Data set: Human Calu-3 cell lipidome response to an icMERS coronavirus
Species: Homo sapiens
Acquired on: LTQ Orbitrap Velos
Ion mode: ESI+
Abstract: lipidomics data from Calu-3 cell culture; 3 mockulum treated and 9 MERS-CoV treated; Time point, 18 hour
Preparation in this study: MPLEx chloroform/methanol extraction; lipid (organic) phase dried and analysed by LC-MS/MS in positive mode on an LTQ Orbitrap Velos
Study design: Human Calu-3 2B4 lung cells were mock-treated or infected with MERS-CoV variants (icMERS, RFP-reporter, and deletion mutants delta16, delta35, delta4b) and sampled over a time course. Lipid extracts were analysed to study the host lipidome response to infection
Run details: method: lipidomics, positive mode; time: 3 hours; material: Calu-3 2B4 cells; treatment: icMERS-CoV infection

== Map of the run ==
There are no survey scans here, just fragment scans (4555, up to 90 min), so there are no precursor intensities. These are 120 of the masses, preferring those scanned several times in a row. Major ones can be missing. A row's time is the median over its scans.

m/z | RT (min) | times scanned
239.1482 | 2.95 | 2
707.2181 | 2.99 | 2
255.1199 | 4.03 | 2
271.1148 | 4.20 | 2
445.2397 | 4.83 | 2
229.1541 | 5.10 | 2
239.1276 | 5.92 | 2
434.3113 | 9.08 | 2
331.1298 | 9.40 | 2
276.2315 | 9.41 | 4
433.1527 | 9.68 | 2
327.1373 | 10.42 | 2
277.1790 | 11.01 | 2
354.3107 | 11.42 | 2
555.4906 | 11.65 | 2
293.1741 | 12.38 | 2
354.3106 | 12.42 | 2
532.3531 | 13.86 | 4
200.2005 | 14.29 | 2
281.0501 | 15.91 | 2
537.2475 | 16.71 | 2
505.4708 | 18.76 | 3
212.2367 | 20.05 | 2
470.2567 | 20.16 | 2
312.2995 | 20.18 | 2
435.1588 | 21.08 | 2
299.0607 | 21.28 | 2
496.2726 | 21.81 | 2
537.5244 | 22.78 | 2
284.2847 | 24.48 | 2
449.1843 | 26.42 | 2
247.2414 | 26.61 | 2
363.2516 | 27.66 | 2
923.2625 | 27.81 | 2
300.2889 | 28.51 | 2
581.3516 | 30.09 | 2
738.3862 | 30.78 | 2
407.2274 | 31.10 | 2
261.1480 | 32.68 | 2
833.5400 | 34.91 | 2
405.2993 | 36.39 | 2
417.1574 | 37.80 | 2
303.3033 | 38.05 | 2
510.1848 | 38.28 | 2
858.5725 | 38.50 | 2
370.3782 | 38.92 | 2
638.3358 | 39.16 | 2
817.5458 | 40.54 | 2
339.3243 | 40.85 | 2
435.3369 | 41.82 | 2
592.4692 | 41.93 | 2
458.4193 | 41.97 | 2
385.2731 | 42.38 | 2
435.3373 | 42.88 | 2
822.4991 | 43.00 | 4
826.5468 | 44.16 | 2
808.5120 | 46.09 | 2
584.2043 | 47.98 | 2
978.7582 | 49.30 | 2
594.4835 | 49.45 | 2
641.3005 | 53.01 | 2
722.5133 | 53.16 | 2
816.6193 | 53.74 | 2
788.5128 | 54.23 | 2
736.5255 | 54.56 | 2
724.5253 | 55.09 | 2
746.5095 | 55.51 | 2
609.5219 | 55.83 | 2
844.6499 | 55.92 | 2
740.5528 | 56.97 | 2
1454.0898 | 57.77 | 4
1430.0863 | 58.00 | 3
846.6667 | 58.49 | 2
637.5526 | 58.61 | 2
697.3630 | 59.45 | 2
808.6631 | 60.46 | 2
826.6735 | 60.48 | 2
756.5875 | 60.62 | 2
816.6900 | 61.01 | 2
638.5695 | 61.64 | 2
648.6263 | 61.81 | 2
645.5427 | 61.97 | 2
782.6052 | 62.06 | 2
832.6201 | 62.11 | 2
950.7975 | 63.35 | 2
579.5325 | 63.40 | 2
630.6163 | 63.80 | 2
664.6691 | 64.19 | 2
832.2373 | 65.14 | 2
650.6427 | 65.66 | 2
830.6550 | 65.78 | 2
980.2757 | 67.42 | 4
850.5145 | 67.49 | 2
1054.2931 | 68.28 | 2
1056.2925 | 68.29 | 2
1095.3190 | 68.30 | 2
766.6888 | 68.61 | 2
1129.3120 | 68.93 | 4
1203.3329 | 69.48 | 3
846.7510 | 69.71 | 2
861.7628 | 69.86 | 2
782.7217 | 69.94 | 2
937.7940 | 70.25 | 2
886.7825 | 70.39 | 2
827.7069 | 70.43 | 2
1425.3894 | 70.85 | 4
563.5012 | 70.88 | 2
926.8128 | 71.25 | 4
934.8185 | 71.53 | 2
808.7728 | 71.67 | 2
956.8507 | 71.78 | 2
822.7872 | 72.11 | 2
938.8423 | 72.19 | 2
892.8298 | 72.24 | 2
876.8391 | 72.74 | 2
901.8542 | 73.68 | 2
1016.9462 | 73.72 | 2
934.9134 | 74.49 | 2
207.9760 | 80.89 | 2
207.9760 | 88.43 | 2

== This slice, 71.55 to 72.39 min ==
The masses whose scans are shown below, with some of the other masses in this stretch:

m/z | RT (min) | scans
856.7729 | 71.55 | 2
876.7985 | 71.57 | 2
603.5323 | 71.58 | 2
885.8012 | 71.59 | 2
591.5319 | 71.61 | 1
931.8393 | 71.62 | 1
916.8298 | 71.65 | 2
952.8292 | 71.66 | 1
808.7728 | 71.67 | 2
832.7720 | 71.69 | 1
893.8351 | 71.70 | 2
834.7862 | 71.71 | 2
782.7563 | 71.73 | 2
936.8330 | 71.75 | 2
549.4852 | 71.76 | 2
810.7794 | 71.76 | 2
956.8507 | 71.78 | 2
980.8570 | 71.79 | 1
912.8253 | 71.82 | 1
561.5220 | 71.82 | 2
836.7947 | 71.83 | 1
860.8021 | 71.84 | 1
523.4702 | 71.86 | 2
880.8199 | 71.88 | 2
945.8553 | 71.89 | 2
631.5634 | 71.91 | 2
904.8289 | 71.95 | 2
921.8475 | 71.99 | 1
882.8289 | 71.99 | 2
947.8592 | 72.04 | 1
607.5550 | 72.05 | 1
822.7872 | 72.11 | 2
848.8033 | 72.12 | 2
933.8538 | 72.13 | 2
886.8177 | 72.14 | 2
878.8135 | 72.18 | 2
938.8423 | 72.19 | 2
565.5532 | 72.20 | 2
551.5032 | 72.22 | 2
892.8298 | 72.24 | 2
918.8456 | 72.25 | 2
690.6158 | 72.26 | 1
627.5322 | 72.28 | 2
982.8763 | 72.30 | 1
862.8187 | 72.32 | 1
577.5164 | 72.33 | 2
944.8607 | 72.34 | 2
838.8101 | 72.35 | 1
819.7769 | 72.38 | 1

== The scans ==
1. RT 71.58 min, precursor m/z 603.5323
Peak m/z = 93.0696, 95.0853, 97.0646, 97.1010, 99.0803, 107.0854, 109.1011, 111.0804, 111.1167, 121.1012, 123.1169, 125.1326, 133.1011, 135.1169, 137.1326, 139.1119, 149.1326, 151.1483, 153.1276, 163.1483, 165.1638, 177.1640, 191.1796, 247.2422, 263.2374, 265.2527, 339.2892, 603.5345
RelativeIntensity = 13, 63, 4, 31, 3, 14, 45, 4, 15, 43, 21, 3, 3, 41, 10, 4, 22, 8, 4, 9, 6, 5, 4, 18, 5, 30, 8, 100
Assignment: Composition C39H71O4+; not identified further.
Assigned peaks:
- 93.0696 C7H9+
- 95.0853 C7H11+
- 97.0646 C6H9O+
- 97.1010 C7H13+
- 99.0803 C6H11O+
- 107.0854 C8H11+
- 109.1011 C8H13+
- 111.0804 C7H11O+
- 111.1167 C8H15+
- 121.1012 C9H13+
- 123.1169 C9H15+
- 125.1326 C9H17+
- 133.1011 C10H13+
- 135.1169 C10H15+
- 137.1326 C10H17+
- 139.1119 C9H15O+
- 149.1326 C11H17+
- 151.1483 C11H19+
- 153.1276 C10H17O+
- 163.1483 C12H19+
- 165.1638 C12H21+
- 177.1640 C13H21+
- 191.1796 C14H23+
- 247.2422 C18H31+
- 263.2374 C18H31O+
- 265.2527 C18H33O+
- 339.2892 C21H39O3+
- 603.5345 C39H71O4+ precursor

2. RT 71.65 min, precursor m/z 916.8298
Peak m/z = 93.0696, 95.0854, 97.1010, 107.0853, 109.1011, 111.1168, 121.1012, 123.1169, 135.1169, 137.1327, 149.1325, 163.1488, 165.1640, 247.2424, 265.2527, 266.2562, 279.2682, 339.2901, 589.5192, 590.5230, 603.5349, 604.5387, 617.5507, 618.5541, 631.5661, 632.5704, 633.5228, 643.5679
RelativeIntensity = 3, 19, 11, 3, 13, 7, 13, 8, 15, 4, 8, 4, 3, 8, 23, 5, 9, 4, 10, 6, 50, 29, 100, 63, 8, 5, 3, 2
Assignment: triacylglycerol; TG 55:3; C58H106O6; [M+NH4]+. Only the total of carbons and double bonds is known.
Assigned peaks:
- 95.0854 C7H11+
- 97.1010 C7H13+
- 109.1011 C8H13+
- 111.1168 C8H15+
- 121.1012 C9H13+
- 123.1169 C9H15+
- 135.1169 C10H15+
- 137.1327 C10H17+
- 149.1325 C11H17+
- 163.1488 C12H19+
- 247.2424 C18H31+
- 265.2527 C18H33O+
- 279.2682 C19H35O+
- 339.2901 C21H39O3+
- 589.5192 C38H69O4+
- 603.5349 C39H71O4+
- 617.5507 C40H73O4+
- 631.5661 C41H75O4+

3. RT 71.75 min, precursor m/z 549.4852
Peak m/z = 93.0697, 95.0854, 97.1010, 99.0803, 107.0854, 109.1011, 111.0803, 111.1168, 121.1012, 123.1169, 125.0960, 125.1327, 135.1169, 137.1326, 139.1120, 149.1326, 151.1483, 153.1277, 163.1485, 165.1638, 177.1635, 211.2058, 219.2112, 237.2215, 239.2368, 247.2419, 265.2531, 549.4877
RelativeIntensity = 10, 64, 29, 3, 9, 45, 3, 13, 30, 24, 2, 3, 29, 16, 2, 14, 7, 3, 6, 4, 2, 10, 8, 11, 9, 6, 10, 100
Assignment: Composition C35H65O4+; not identified further. Likely class: Glycerolipids.
Assigned peaks:
- 93.0697 C7H9+
- 95.0854 C7H11+
- 97.1010 C7H13+
- 107.0854 C8H11+
- 109.1011 C8H13+
- 111.0803 C7H11O+
- 111.1168 C8H15+
- 121.1012 C9H13+
- 123.1169 C9H15+
- 125.1327 C9H17+
- 135.1169 C10H15+
- 137.1326 C10H17+
- 149.1326 C11H17+
- 151.1483 C11H19+
- 153.1277 C10H17O+
- 163.1485 C12H19+
- 165.1638 C12H21+
- 211.2058 C14H27O+
- 219.2112 C16H27+
- 237.2215 C16H29O+
- 239.2368 C16H31O+
- 247.2419 C18H31+
- 265.2531 C18H33O+
- 549.4877 C35H65O4+ precursor

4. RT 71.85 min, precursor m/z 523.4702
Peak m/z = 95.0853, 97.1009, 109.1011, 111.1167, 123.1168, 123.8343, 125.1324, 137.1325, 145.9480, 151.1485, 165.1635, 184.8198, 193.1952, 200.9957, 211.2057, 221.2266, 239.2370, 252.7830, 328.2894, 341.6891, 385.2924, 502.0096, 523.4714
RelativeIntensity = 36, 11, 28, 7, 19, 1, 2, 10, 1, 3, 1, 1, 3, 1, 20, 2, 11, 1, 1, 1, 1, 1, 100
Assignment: Composition C33H63O4+; not identified further.
Assigned peaks:
- 95.0853 C7H11+
- 97.1009 C7H13+
- 109.1011 C8H13+
- 111.1167 C8H15+
- 123.1168 C9H15+
- 125.1324 C9H17+
- 137.1325 C10H17+
- 151.1485 C11H19+
- 193.1952 C14H25+
- 211.2057 C14H27O+
- 221.2266 C16H29+
- 239.2370 C16H31O+
- 523.4714 C33H63O4+ precursor

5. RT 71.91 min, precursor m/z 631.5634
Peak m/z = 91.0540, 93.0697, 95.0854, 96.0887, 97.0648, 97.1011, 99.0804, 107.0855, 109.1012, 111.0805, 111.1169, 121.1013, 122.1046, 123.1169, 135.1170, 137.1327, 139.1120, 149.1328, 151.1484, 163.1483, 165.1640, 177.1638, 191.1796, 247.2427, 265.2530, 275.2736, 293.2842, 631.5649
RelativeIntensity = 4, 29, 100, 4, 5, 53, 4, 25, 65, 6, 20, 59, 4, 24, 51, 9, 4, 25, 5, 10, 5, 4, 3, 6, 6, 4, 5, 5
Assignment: Composition C41H75O4+; not identified further.
Assigned peaks:
- 91.0540 C7H7+
- 93.0697 C7H9+
- 95.0854 C7H11+
- 97.0648 C6H9O+
- 97.1011 C7H13+
- 107.0855 C8H11+
- 109.1012 C8H13+
- 111.0805 C7H11O+
- 111.1169 C8H15+
- 121.1013 C9H13+
- 123.1169 C9H15+
- 135.1170 C10H15+
- 137.1327 C10H17+
- 139.1120 C9H15O+
- 149.1328 C11H17+
- 151.1484 C11H19+
- 163.1483 C12H19+
- 165.1640 C12H21+
- 247.2427 C18H31+
- 265.2530 C18H33O+
- 293.2842 C20H37O+
- 631.5649 C41H75O4+ precursor

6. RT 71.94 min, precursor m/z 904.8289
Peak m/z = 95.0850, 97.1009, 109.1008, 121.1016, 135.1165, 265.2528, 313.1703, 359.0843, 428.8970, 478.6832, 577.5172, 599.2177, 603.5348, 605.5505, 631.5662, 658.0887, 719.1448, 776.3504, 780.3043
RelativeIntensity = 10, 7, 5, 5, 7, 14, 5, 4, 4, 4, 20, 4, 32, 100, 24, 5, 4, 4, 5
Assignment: Level 3: TG 54:2 | C57H106O6 | [M+NH4]+. Sum composition; the individual chains are not resolved.
Assigned peaks:
- 95.0850 C7H11+
- 97.1009 C7H13+
- 109.1008 C8H13+
- 121.1016 C9H13+
- 135.1165 C10H15+
- 265.2528 C18H33O+
- 577.5172 C37H69O4+
- 603.5348 C39H71O4+
- 605.5505 C39H73O4+
- 631.5662 C41H75O4+

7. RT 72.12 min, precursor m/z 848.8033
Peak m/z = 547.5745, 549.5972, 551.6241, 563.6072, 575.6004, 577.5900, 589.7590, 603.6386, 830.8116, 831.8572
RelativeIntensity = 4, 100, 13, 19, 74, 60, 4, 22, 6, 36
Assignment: Ion formula probably C54H106NO5+. This scan alone may not settle the call.
Assigned peaks:
- 549.5972 C38H77O+
- 577.5900 C39H77O2+

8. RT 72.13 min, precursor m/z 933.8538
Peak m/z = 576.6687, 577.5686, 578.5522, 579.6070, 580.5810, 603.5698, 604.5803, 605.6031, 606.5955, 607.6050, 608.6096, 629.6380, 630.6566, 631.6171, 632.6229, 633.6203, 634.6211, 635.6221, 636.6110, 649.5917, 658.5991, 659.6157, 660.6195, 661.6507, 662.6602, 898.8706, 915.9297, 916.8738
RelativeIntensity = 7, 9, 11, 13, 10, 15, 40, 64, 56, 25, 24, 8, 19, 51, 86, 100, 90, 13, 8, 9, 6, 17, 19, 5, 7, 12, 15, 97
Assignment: Ion formula probably C58H113N2O6+. This scan alone may not settle the call.
Assigned peaks:
- 577.5686 C37H73N2O2+
- 578.5522 C37H72NO3+
- 579.6070 C39H79O2+
- 607.6050 C40H79O3+
- 630.6566 C43H84NO+
- 633.6203 C42H81O3+
- 658.5991 C39H80NO6+
- 660.6195 C42H80N2O3+•
- 661.6507 C44H85O3+

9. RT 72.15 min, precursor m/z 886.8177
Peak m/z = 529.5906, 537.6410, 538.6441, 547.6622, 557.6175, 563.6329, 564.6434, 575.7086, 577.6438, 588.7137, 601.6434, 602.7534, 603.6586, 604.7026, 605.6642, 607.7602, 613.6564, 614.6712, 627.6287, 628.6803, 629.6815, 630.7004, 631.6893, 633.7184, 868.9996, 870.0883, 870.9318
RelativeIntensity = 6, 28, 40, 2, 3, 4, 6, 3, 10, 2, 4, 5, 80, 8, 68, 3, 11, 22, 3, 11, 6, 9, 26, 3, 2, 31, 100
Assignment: Ion formula probably C57H108NO5+. This scan alone may not settle the call.

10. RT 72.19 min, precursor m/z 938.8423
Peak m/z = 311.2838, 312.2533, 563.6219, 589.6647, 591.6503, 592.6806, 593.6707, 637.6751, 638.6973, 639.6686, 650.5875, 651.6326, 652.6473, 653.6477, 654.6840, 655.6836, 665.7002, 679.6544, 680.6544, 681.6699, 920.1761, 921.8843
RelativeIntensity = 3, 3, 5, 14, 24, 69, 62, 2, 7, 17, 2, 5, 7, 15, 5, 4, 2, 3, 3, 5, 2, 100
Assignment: Ion formula probably C61H110NO5+. The selected precursor is its M+2 isotope peak.

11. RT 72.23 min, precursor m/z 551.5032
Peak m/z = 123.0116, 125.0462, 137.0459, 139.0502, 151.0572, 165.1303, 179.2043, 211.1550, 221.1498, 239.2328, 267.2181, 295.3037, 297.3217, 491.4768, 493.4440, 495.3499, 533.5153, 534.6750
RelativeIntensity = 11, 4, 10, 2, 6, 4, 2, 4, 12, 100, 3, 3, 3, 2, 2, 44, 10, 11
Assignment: Composition C35H67O4+; not identified further. This scan alone may not settle the call.

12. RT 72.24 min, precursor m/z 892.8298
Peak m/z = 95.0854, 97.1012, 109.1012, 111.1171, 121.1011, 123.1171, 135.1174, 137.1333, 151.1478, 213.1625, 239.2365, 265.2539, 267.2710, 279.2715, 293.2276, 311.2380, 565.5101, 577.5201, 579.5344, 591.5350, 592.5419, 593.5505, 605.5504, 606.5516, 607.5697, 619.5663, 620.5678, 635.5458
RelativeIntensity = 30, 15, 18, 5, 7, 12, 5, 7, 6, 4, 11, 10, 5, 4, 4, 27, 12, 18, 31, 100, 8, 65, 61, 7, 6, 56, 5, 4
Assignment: Level 3: TG 53:1 | C56H106O6 | [M+NH4]+. Sum composition; the individual chains are not resolved.
Assigned peaks:
- 95.0854 C7H11+
- 97.1012 C7H13+
- 109.1012 C8H13+
- 111.1171 C8H15+
- 121.1011 C9H13+
- 123.1171 C9H15+
- 135.1174 C10H15+
- 137.1333 C10H17+
- 151.1478 C11H19+
- 239.2365 C16H31O+
- 293.2276 C22H29+
- 311.2380 C22H31O+
- 577.5201 C37H69O4+
- 579.5344 C37H71O4+
- 591.5350 C38H71O4+
- 593.5505 C38H73O4+
- 605.5504 C39H73O4+
- 619.5663 C40H75O4+

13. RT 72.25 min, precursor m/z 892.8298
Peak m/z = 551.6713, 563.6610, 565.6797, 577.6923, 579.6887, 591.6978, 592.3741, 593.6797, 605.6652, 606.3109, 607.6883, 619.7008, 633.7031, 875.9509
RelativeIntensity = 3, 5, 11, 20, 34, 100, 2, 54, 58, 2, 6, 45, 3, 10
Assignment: Ion formula probably C56H110NO6+.

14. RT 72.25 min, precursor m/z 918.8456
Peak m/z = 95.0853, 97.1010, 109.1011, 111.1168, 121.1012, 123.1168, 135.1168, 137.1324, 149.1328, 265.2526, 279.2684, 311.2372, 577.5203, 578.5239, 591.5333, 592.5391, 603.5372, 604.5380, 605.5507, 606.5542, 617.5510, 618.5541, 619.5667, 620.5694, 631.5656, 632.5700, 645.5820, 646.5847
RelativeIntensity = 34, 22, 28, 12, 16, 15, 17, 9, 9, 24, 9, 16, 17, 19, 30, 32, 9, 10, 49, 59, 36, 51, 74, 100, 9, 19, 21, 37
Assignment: triacylglycerol; TG 55:2; C58H108O6; [M+NH4]+. Only the total of carbons and double bonds is known.
Assigned peaks:
- 95.0853 C7H11+
- 97.1010 C7H13+
- 109.1011 C8H13+
- 111.1168 C8H15+
- 121.1012 C9H13+
- 123.1168 C9H15+
- 135.1168 C10H15+
- 137.1324 C10H17+
- 149.1328 C11H17+
- 265.2526 C18H33O+
- 279.2684 C19H35O+
- 311.2372 C22H31O+
- 577.5203 C37H69O4+
- 591.5333 C38H71O4+
- 603.5372 C39H71O4+
- 605.5507 C39H73O4+
- 617.5510 C40H73O4+
- 619.5667 C40H75O4+
- 631.5656 C41H75O4+
- 645.5820 C42H77O4+

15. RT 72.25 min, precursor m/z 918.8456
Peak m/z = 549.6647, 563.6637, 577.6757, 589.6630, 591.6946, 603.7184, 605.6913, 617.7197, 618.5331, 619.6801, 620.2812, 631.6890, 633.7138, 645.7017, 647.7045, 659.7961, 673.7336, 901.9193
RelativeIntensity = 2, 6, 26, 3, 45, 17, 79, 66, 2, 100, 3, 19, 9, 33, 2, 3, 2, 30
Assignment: Ion formula probably C58H112NO6+.

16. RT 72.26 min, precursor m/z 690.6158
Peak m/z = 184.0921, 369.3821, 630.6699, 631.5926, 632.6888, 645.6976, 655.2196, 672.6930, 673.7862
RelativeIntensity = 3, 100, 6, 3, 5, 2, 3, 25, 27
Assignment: Ion formula probably C47H80NO2+. This scan alone may not settle the call. Some main peaks are unassigned, so the spectrum may be mixed.

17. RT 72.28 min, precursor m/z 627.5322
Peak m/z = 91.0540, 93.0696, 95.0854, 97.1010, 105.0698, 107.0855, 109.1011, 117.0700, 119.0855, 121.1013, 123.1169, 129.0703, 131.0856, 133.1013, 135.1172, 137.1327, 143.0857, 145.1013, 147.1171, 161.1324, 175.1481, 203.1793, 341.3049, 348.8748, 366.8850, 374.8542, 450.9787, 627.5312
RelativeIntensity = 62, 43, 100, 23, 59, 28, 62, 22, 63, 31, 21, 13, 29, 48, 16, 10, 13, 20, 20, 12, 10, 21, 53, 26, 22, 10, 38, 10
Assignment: Ion C41H71O4+, likely [M+H-H2O]+ of C41H72O5; structure open.
Assigned peaks:
- 91.0540 C7H7+
- 93.0696 C7H9+
- 95.0854 C7H11+
- 97.1010 C7H13+
- 105.0698 C8H9+
- 107.0855 C8H11+
- 109.1011 C8H13+
- 117.0700 C9H9+
- 119.0855 C9H11+
- 121.1013 C9H13+
- 123.1169 C9H15+
- 129.0703 C10H9+
- 131.0856 C10H11+
- 133.1013 C10H13+
- 135.1172 C10H15+
- 137.1327 C10H17+
- 143.0857 C11H11+
- 145.1013 C11H13+
- 147.1171 C11H15+
- 161.1324 C12H17+
- 175.1481 C13H19+
- 203.1793 C15H23+
- 341.3049 C21H41O3+
- 627.5312 C41H71O4+ precursor

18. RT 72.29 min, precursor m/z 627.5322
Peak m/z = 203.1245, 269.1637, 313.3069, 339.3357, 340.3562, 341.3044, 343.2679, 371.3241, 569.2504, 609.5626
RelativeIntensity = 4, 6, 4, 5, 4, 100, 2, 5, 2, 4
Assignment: Ion formula probably C41H71O4+.
Assigned peaks:
- 341.3044 C21H41O3+

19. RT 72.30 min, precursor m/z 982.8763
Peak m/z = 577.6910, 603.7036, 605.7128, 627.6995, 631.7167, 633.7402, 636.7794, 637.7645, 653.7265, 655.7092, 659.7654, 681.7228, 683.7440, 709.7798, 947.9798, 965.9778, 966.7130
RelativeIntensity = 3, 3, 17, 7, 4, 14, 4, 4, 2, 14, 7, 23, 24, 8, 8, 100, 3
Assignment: Ion formula probably C63H116NO6+. Some main peaks are unassigned, so the spectrum may be mixed.

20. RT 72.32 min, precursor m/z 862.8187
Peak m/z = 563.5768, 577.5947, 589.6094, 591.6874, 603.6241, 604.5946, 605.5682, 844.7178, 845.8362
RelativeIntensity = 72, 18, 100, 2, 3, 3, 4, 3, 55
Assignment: Ion formula probably C55H108NO5+. This scan alone may not settle the call.

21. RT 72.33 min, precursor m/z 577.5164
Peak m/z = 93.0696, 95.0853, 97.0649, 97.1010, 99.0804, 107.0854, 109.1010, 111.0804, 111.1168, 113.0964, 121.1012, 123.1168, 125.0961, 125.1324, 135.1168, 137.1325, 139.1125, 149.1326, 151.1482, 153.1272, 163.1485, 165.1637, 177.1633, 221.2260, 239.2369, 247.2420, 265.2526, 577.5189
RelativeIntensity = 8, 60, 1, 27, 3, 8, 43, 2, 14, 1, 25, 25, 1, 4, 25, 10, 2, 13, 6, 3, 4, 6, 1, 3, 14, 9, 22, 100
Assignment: Composition C37H69O4+; not identified further.
Assigned peaks:
- 93.0696 C7H9+
- 95.0853 C7H11+
- 97.1010 C7H13+
- 99.0804 C6H11O+
- 107.0854 C8H11+
- 109.1010 C8H13+
- 111.1168 C8H15+
- 121.1012 C9H13+
- 123.1168 C9H15+
- 125.1324 C9H17+
- 135.1168 C10H15+
- 137.1325 C10H17+
- 149.1326 C11H17+
- 151.1482 C11H19+
- 153.1272 C10H17O+
- 163.1485 C12H19+
- 165.1637 C12H21+
- 221.2260 C16H29+
- 239.2369 C16H31O+
- 247.2420 C18H31+
- 265.2526 C18H33O+
- 577.5189 C37H69O4+ precursor

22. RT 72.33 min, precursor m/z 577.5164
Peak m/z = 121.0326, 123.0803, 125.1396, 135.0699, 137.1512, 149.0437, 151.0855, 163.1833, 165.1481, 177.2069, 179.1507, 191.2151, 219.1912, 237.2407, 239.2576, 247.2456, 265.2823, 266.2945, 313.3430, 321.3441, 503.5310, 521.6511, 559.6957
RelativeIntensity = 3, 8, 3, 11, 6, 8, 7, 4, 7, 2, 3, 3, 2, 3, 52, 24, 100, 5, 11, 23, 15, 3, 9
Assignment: Composition C37H69O4+; not identified further. This scan alone may not settle the call.

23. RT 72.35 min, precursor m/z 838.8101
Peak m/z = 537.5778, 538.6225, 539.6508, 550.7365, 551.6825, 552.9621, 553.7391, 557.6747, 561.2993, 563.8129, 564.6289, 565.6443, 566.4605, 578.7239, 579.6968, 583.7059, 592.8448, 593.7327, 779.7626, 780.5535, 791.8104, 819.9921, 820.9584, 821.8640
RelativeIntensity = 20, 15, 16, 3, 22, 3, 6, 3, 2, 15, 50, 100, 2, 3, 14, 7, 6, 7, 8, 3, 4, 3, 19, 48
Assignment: Ion formula probably C53H106NO5+. The selected precursor is its M+2 isotope peak.

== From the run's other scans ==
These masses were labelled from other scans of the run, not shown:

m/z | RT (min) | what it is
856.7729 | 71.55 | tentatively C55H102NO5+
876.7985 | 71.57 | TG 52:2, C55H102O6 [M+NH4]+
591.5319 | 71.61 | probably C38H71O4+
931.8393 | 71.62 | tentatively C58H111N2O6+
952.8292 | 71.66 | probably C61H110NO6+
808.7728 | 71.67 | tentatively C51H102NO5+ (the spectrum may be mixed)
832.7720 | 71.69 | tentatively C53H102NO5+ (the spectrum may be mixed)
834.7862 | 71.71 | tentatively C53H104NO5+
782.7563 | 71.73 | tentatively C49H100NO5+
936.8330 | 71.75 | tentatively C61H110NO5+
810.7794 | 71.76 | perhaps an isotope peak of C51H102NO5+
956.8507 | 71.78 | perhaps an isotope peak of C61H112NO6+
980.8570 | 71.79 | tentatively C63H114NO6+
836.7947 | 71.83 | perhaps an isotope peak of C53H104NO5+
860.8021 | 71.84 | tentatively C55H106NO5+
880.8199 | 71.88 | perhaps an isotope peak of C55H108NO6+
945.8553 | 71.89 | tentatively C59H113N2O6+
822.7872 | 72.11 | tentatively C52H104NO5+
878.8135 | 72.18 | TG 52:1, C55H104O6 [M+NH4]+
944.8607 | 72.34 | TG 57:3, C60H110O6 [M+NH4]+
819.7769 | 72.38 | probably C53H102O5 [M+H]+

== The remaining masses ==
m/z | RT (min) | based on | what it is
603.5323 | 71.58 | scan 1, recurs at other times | C39H71O4+ (perhaps background, or a peak's tail)
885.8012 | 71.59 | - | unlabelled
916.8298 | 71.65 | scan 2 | TG 55:3, C58H106O6 [M+NH4]+
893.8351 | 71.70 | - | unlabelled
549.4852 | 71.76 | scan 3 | C35H65O4+
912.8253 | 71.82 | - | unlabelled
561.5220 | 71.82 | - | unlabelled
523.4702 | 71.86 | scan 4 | C33H63O4+
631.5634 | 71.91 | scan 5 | C41H75O4+
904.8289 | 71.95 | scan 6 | TG 54:2, C57H106O6 [M+NH4]+
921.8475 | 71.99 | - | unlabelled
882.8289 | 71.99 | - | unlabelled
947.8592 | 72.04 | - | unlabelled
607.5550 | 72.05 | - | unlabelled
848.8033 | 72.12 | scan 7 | tentatively C54H106NO5+
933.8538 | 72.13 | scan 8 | tentatively C58H113N2O6+
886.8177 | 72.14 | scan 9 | tentatively C57H108NO5+
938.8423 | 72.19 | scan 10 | perhaps an isotope peak of C61H110NO5+
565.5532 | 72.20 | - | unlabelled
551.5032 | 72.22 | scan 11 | probably C35H67O4+
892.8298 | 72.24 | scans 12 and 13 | TG 53:1, C56H106O6 [M+NH4]+
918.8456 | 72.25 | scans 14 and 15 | TG 55:2, C58H108O6 [M+NH4]+
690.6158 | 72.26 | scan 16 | tentatively C47H80NO2+ (the spectrum may be mixed)
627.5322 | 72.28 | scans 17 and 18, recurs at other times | probably C41H72O5 [M+H-H2O]+ (perhaps background, or a peak's tail)
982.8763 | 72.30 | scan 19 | tentatively C63H116NO6+ (the spectrum may be mixed)
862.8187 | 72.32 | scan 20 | tentatively C55H108NO5+
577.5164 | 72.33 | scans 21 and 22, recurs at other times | C37H69O4+ (perhaps background, or a peak's tail)
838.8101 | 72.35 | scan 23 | perhaps an isotope peak of C53H106NO5+